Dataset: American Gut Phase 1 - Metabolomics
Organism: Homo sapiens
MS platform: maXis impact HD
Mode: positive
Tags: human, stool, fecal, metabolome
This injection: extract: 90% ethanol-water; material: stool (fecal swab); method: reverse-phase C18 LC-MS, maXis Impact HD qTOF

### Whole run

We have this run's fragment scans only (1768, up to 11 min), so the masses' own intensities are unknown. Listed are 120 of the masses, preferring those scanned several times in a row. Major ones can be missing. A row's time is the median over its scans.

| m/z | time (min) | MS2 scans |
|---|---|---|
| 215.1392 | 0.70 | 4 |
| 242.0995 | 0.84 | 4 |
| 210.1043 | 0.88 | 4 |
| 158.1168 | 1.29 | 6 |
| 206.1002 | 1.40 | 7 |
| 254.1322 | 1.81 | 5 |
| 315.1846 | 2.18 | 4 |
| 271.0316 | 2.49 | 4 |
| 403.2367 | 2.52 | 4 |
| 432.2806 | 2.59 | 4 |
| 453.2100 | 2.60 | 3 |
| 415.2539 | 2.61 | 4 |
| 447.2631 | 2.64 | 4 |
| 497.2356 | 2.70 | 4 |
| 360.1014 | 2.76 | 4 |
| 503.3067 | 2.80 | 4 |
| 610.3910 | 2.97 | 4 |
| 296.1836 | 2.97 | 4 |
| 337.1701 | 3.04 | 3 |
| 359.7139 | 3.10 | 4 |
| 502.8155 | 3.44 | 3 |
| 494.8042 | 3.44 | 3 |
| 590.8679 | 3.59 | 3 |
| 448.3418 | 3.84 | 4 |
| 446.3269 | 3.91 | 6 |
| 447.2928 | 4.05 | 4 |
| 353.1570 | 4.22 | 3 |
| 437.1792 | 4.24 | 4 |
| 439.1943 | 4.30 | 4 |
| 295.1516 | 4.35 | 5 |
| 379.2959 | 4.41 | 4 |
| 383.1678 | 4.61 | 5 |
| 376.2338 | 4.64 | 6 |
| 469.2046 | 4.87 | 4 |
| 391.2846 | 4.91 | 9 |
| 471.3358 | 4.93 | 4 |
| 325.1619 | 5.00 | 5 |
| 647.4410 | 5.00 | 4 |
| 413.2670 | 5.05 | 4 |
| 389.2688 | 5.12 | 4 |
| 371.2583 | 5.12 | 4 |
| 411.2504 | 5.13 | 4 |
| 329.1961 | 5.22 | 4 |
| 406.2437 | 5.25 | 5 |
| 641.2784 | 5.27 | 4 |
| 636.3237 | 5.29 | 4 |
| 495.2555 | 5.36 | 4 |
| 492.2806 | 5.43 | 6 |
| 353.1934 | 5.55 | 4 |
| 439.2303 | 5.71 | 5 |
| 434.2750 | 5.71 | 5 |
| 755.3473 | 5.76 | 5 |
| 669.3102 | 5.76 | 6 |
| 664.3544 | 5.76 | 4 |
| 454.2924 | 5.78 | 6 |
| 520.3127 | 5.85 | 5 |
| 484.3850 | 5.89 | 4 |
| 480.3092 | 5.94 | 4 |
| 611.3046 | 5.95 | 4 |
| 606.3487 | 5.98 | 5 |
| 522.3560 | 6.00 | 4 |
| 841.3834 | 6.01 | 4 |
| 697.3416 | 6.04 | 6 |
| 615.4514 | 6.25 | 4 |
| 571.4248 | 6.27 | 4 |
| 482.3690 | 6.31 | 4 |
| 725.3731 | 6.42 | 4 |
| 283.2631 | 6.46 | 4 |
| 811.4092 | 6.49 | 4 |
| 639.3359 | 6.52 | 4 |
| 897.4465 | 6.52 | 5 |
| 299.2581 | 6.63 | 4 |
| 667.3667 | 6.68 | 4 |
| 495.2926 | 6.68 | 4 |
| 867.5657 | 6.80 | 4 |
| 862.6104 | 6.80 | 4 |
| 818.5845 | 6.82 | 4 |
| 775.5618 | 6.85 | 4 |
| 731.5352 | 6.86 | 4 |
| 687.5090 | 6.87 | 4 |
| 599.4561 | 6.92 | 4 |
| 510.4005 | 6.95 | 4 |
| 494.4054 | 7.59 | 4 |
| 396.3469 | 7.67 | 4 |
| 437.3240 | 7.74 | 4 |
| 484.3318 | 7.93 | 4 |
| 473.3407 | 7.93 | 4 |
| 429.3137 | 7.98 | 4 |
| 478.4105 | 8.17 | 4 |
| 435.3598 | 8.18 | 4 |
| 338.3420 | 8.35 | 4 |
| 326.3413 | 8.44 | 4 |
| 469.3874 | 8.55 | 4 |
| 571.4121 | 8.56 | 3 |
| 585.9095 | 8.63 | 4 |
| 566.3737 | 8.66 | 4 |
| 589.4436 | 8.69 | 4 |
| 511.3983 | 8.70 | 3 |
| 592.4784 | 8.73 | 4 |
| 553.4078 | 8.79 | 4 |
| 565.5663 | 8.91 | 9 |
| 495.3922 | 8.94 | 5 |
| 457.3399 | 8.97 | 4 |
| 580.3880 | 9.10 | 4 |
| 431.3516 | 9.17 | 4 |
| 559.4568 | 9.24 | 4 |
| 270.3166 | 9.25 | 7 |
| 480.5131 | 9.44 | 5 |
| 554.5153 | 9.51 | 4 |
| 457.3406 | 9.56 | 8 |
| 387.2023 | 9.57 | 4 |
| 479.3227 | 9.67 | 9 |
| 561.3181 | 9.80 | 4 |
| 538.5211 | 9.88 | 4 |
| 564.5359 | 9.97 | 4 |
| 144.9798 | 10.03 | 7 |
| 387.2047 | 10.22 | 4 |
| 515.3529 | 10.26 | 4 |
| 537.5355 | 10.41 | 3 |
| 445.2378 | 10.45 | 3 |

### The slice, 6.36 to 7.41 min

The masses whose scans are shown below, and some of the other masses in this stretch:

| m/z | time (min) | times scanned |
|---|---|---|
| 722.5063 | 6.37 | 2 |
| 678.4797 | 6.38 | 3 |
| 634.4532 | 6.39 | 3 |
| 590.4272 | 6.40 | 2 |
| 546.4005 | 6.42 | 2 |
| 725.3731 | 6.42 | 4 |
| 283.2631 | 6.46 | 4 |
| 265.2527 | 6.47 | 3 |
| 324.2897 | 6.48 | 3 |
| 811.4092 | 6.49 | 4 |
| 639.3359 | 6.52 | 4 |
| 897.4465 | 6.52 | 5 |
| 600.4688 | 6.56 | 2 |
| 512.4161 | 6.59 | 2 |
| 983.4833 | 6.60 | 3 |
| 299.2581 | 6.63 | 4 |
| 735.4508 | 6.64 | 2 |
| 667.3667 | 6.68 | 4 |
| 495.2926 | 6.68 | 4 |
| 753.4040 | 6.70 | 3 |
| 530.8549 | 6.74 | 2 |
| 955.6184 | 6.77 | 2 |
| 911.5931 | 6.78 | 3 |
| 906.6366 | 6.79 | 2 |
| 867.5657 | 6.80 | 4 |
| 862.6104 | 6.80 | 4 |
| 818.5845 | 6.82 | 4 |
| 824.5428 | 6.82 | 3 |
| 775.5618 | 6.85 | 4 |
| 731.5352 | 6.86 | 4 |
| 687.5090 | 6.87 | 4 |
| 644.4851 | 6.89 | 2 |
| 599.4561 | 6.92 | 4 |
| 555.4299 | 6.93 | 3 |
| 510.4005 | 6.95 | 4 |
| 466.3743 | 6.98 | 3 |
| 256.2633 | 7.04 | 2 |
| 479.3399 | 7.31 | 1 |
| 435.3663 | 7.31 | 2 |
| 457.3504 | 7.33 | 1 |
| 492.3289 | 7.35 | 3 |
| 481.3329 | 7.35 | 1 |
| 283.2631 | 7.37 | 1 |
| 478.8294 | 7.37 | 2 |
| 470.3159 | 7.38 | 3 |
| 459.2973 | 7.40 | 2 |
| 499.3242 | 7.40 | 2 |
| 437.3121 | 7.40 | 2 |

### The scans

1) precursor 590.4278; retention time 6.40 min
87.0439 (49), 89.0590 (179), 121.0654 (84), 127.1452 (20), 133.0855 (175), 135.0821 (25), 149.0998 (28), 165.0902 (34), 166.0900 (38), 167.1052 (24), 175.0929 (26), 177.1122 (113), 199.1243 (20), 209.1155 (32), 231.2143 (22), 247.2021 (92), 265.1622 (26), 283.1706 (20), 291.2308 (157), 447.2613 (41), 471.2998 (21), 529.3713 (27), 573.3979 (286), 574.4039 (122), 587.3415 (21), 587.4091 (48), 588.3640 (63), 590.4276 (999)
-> C31H60NO9+; most likely C31H56O9 as [M+NH4]+. No structure assigned.
Peak formulas, by exact mass: 87.0439 = C4H7O2+; 165.0902 = C10H13O2+; 167.1052 = C10H15O2+; 209.1155 = C12H17O3+; 265.1622 = C12H25O6+; 291.2308 = C19H31O2+; 529.3713 = C29H53O8+ (loss of C2H7NO); 573.3979 = C31H57O9+ (loss of NH3); 590.4276 = C31H60NO9+ precursor
Ranked candidates for C31H56O9 [M+NH4]+: CCCCCCC(C)(C)c1ccc(OCCOCCOCCOCCOCCOCCOCCOCCO)cc1 (0.19); CCCCCCCCCc1ccc(OCCOCCOCCOCCOCCOCCOCCOCCO)cc1 (0.18); other (0.63)

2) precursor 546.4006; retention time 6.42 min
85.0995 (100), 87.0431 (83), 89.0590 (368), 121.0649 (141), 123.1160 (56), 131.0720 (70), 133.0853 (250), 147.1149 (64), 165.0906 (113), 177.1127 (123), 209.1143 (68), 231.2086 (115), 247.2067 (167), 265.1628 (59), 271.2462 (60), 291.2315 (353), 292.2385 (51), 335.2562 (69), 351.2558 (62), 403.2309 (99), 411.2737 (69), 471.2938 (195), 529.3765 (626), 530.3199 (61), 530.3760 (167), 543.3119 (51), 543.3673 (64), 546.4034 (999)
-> By mass alone: 123.1160 C9H15+, 121.0649 C8H9O+, 89.0590 C4H9O2+, 87.0431 C4H7O2+. Commonly read as 89.0590 (polyethylene glycol unit), though other structures fit.

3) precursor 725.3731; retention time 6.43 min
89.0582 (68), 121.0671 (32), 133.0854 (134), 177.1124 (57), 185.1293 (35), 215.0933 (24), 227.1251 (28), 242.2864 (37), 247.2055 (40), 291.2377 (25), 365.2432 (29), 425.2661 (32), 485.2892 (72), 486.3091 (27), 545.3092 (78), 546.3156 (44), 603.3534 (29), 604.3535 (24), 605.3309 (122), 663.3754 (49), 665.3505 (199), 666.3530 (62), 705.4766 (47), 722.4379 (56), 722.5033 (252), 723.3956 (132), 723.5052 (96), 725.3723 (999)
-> Ion formula probably C35H58NaO14+. This scan alone may not settle the call.

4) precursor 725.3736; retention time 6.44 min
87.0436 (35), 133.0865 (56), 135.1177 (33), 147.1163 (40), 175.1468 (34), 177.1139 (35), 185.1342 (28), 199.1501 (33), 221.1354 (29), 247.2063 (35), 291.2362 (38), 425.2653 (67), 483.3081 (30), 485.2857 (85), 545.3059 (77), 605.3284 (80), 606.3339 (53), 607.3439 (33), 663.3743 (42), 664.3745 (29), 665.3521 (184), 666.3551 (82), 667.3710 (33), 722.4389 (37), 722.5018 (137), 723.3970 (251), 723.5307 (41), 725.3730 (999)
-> Ion formula probably C35H58NaO14+. This scan alone may not settle the call.
Peak formulas, by exact mass: 87.0436 = C4H7O2+; 147.1163 = C11H15+; 175.1468 = C13H19+; 425.2653 = C25H38NaO4+; 483.3081 = C28H44NaO5+; 485.2857 = C27H42NaO6+; 545.3059 = C29H46NaO8+; 664.3745 = C34H57NaO11+•; 725.3730 = C35H58NaO14+ precursor

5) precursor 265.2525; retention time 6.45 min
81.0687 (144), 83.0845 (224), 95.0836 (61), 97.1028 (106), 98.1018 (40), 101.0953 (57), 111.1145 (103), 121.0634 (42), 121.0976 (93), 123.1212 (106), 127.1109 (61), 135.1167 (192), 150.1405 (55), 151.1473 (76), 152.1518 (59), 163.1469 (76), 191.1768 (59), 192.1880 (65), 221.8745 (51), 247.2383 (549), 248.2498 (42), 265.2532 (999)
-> The ion is C18H33O+.

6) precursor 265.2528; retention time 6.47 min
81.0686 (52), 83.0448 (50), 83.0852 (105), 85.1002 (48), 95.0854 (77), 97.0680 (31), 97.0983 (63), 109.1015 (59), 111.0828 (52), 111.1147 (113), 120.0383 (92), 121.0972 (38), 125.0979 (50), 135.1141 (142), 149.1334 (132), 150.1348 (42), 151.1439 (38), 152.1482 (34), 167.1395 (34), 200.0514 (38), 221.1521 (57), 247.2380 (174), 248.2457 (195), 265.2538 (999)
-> By mass alone: 109.1015 C8H13+, 95.0854 C7H11+, 85.1002 C6H13+, 83.0852 C6H11+.

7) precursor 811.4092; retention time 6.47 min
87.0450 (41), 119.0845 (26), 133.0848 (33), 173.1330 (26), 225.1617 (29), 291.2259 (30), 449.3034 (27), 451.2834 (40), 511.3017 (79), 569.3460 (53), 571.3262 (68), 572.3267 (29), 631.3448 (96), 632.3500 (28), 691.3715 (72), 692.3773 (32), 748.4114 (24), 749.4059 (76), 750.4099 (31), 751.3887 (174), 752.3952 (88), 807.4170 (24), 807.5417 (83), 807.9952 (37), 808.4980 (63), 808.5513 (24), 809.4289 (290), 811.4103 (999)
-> Ion formula probably C41H63O16+. This scan alone may not settle the call.
Peak formulas, by exact mass: 119.0845 = C9H11+; 225.1617 = C17H21+; 449.3034 = C30H41O3+; 451.2834 = C29H39O4+; 511.3017 = C31H43O6+; 569.3460 = C34H49O7+; 571.3262 = C33H47O8+; 631.3448 = C35H51O10+; 749.4059 = C40H61O13+ (loss of CH2O3); 751.3887 = C39H59O14+ (loss of C2H4O2); 752.3952 = C39H60O14+•; 811.4103 = C41H63O16+ precursor
Ranked candidates for C41H62O16 [M+H]+: CCOCC1C2(C)CCC3C(C)(C(OC(C)=O)C(OC(C)=O)C4(C)C3(O)CC(C)C3OC34C(=O)OC)C2C(OC(C)=O)C(OC(C)=O)C1(COC)C(C)OC(C)=O (0.05); CCOCC1(C(C)OC(C)=O)C(OC(C)=O)C(OC(C)=O)C2C(C)(CCC3C2(C)C(OC(C)=O)C(OC(C)=O)C2(C)C3(O)CC(C)C3OC32C(=O)OC)C1COC (0.05); other (0.90)

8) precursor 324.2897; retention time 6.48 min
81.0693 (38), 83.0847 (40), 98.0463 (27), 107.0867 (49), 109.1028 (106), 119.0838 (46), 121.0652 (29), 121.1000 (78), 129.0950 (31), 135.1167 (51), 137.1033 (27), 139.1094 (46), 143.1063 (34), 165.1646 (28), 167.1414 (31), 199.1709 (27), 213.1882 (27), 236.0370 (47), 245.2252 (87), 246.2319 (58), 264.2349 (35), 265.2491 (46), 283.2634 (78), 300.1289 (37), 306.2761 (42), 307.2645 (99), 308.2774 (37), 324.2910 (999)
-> By mass alone: 143.1063 C8H15O2+, 135.1167 C10H15+, 121.1000 C9H13+, 121.0652 C8H9O+, 83.0847 C6H11+, 81.0693 C6H9+.

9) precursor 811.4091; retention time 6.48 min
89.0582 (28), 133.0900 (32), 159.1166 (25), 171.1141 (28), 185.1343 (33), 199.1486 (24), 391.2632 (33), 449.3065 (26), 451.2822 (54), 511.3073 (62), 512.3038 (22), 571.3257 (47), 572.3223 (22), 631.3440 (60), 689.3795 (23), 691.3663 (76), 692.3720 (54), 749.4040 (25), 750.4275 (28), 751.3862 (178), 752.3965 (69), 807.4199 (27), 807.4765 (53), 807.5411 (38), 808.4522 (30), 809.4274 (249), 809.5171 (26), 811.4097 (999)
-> Ion formula probably C41H63O16+. This scan alone may not settle the call.
Peak formulas, by exact mass: 159.1166 = C12H15+; 391.2632 = C27H35O2+; 449.3065 = C23H45O8+; 451.2822 = C29H39O4+; 511.3073 = C24H47O11+; 571.3257 = C33H47O8+; 631.3440 = C35H51O10+; 691.3663 = C37H55O12+; 692.3720 = C37H56O12+•; 749.4040 = C40H61O13+ (loss of CH2O3); 751.3862 = C39H59O14+ (loss of C2H4O2); 752.3965 = C39H60O14+•; 811.4097 = C41H63O16+ precursor
Ranked candidates for C41H62O16 [M+H]+: CCOCC1C2(C)CCC3C(C)(C(OC(C)=O)C(OC(C)=O)C4(C)C3(O)CC(C)C3OC34C(=O)OC)C2C(OC(C)=O)C(OC(C)=O)C1(COC)C(C)OC(C)=O (0.05); CCOCC1(C(C)OC(C)=O)C(OC(C)=O)C(OC(C)=O)C2C(C)(CCC3C2(C)C(OC(C)=O)C(OC(C)=O)C2(C)C3(O)CC(C)C3OC32C(=O)OC)C1COC (0.05); other (0.90)

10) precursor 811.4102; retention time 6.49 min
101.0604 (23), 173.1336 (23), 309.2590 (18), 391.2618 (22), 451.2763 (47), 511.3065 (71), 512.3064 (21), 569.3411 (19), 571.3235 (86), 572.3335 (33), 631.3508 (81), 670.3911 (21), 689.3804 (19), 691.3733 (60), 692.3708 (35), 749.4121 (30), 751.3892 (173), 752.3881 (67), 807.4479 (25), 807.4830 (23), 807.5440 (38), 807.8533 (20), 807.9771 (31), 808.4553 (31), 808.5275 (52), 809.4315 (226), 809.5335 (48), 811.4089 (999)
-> Ion formula probably C41H63O16+. This scan alone may not settle the call.

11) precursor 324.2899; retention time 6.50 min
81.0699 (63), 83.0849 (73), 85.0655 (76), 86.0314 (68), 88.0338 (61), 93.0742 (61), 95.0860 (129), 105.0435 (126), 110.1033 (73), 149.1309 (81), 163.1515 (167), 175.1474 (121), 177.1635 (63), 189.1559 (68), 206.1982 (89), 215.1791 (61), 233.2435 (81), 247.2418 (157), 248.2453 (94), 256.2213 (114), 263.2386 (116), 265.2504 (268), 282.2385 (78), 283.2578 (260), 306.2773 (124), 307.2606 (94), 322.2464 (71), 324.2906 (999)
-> The ion is C20H38NO2+.

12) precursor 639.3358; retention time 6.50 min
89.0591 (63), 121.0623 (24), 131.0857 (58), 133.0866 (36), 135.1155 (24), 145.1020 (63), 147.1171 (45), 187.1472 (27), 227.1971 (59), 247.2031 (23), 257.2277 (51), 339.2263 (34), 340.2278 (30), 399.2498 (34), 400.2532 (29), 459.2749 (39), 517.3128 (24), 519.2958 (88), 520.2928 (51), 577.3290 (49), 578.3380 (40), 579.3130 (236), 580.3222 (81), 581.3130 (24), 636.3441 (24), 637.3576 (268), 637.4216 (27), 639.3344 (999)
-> Ion formula probably C31H52NaO12+. This scan alone may not settle the call.
Peak formulas, by exact mass: 89.0591 = C4H9O2+; 121.0623 = C6H10NaO+; 131.0857 = C10H11+; 135.1155 = C10H15+; 147.1171 = C11H15+; 187.1472 = C14H19+; 339.2263 = C21H32NaO2+; 399.2498 = C23H36NaO4+; 519.2958 = C29H43O8+; 577.3290 = C30H50NaO9+ (loss of CH2O3); 578.3380 = C30H51NaO9+•; 639.3344 = C31H52NaO12+ precursor

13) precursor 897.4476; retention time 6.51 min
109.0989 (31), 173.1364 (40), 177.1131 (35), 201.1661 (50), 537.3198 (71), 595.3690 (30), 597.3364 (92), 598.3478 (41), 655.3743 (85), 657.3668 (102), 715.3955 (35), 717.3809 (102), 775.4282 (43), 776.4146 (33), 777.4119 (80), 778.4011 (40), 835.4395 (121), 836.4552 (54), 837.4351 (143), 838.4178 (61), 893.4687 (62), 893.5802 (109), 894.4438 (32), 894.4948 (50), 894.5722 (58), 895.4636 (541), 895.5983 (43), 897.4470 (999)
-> Ion formula probably C43H70NaO18+. This scan alone may not settle the call.

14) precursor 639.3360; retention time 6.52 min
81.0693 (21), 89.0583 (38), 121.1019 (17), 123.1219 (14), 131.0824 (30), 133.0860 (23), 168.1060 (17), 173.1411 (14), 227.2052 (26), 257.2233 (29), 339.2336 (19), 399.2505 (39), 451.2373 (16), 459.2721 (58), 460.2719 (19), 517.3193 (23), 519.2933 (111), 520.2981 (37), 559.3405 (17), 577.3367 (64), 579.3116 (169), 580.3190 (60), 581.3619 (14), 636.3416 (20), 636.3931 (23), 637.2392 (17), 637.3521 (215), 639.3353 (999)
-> Ion formula probably C31H52NaO12+. This scan alone may not settle the call.
Peak formulas, by exact mass: 81.0693 = C6H9+; 399.2505 = C23H36NaO4+; 459.2721 = C25H40NaO6+; 517.3193 = C23H49O12+; 579.3116 = C29H48NaO10+ (loss of C2H4O2); 639.3353 = C31H52NaO12+ precursor

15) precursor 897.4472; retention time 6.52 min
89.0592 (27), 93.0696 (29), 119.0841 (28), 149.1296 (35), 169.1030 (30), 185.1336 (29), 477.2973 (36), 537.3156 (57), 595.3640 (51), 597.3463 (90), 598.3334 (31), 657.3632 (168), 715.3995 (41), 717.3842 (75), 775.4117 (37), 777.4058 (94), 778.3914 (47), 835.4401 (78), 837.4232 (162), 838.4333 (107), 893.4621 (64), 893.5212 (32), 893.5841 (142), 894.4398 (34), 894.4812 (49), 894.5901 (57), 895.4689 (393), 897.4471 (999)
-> Ion formula probably C43H70NaO18+. This scan alone may not settle the call.
Peak formulas, by exact mass: 89.0592 = C4H9O2+; 93.0696 = C7H9+; 119.0841 = C9H11+; 537.3156 = C31H46NaO6+; 775.4117 = C38H63O16+; 777.4058 = C41H61O14+; 835.4401 = C42H68NaO15+ (loss of CH2O3); 897.4471 = C43H70NaO18+ precursor

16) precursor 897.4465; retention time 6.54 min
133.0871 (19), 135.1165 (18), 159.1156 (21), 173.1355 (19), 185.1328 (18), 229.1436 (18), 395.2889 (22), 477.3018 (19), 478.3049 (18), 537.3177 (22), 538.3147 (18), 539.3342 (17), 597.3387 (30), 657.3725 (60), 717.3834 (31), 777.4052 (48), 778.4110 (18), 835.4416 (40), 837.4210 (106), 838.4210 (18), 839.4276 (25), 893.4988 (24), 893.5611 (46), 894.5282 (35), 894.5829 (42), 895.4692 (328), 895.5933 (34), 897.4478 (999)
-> Ion formula probably C43H70NaO18+. This scan alone may not settle the call.

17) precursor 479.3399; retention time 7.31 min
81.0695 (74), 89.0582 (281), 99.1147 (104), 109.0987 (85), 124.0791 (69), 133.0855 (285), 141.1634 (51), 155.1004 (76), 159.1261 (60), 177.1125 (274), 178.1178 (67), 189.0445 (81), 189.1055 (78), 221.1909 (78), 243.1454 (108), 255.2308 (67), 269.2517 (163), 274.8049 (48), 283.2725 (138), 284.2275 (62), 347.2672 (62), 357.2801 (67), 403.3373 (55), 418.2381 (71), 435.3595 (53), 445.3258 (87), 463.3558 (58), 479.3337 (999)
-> Ion formula probably C28H47O6+. This scan alone may not settle the call.

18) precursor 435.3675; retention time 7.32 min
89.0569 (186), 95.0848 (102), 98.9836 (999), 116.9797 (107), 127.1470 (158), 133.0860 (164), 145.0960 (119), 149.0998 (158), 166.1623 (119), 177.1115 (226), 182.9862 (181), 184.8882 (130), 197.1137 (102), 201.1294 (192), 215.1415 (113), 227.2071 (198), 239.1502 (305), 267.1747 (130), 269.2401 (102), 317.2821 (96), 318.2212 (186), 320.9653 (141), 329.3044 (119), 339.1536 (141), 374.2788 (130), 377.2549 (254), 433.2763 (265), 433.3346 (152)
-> The ion is C24H51O6+. This scan alone may not settle the call. Much of the strong signal is not assigned to this ion.

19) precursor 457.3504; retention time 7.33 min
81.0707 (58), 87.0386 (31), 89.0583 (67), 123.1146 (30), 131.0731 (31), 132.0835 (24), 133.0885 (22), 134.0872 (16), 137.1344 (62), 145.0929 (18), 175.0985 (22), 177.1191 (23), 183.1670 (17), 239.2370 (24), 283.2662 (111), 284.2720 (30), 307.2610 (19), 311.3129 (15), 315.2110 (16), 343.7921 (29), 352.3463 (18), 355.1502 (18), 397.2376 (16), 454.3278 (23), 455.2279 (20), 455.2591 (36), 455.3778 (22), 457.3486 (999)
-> Ion formula probably C26H49O6+. This scan alone may not settle the call.

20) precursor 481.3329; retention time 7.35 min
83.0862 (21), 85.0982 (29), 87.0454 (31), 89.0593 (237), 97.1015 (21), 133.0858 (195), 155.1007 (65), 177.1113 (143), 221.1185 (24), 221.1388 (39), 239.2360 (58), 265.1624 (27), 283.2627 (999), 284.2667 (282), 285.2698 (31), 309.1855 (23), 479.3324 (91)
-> By mass alone: 89.0593 C4H9O2+. Commonly read as 89.0593 (polyethylene glycol unit), though other structures fit.

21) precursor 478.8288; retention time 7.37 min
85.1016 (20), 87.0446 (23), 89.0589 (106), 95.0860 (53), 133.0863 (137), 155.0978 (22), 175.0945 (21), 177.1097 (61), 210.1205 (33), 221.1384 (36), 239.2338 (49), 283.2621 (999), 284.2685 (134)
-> By mass alone: 95.0860 C7H11+, 89.0589 C4H9O2+.

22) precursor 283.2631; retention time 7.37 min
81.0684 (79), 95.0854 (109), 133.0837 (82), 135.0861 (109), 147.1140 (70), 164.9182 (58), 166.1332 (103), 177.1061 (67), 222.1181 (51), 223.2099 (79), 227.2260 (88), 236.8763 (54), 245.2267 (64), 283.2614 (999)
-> C18H35O2+; most likely C18H34O2 as [M+H]+. No structure assigned.

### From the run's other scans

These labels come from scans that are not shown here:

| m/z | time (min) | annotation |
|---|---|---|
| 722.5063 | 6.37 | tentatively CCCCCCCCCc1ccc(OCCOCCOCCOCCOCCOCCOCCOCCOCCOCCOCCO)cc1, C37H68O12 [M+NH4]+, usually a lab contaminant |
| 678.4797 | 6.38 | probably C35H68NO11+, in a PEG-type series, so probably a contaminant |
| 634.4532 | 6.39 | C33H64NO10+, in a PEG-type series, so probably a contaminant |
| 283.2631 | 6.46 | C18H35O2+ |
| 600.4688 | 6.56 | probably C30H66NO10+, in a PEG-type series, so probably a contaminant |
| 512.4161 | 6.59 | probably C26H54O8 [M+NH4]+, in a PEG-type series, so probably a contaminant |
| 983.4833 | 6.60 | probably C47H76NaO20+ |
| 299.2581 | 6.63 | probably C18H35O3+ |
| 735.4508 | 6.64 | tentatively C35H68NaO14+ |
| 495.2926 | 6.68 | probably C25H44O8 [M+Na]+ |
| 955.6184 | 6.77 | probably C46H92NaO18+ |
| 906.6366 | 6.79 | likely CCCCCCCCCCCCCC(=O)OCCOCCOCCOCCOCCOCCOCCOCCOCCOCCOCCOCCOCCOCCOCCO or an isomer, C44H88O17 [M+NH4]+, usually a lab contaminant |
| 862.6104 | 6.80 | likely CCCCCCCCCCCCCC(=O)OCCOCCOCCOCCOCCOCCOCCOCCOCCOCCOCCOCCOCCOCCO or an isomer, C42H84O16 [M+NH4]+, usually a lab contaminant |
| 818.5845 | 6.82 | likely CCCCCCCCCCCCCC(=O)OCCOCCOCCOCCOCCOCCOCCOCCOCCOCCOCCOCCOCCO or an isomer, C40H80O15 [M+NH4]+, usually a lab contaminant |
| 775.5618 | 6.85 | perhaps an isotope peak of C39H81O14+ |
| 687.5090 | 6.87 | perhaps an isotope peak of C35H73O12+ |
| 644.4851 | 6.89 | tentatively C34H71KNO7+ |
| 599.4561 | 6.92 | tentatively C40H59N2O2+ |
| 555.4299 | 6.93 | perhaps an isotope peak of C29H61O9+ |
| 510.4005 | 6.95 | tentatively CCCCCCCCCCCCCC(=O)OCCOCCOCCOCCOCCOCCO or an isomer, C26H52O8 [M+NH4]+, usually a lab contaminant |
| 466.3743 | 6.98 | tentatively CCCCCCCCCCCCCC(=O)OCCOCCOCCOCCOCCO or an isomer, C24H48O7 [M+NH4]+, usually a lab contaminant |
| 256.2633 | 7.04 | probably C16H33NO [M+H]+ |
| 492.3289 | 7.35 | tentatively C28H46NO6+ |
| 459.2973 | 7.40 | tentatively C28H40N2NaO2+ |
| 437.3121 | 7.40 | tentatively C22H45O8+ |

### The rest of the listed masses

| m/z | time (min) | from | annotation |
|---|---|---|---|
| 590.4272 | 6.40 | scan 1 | probably C31H56O9 [M+NH4]+, in a PEG-type series, so probably a contaminant |
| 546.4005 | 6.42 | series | probably an ethoxylated polymer, in a series 44.026 Da apart in neutral mass |
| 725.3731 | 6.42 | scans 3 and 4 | tentatively C35H58NaO14+ |
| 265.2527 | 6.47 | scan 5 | probably C18H33O+ |
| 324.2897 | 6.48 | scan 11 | probably C20H38NO2+ |
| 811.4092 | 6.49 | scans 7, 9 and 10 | tentatively C41H63O16+ |
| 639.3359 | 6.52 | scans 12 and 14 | tentatively C31H52NaO12+ |
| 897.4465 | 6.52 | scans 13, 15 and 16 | tentatively C43H70NaO18+ |
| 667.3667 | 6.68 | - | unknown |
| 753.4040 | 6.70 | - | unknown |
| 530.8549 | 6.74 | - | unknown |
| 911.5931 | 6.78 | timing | probably [M+Na]+ of the molecule that gives 906.6366 (C44H88O17), usually a lab contaminant |
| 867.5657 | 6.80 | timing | probably [M+Na]+ of the molecule that gives 862.6104 (C42H84O16), usually a lab contaminant |
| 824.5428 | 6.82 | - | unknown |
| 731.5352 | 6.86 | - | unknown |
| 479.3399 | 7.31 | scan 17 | tentatively C28H47O6+ |
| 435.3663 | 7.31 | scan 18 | probably C24H51O6+ (the spectrum may be mixed) |
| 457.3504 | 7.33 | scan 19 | tentatively C26H49O6+ |
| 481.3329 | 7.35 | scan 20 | unknown |
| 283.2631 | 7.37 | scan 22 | probably C18H34O2 [M+H]+ |
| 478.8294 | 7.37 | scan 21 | unknown |
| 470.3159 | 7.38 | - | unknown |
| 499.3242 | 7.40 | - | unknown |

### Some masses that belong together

- At 6.79 min, 2 masses probably come from one molecule, likely CCCCCCCCCCCCCC(=O)OCCOCCOCCOCCOCCOCCOCCOCCOCCOCCOCCOCCOCCOCCOCCO or an isomer (C44H88O17), usually a lab contaminant: 906.6366 [M+NH4]+ and 911.5931 [M+Na]+.
- At 6.80 min, 2 masses probably come from one molecule, likely CCCCCCCCCCCCCC(=O)OCCOCCOCCOCCOCCOCCOCCOCCOCCOCCOCCOCCOCCOCCO or an isomer (C42H84O16), usually a lab contaminant: 862.6104 [M+NH4]+ and 867.5657 [M+Na]+.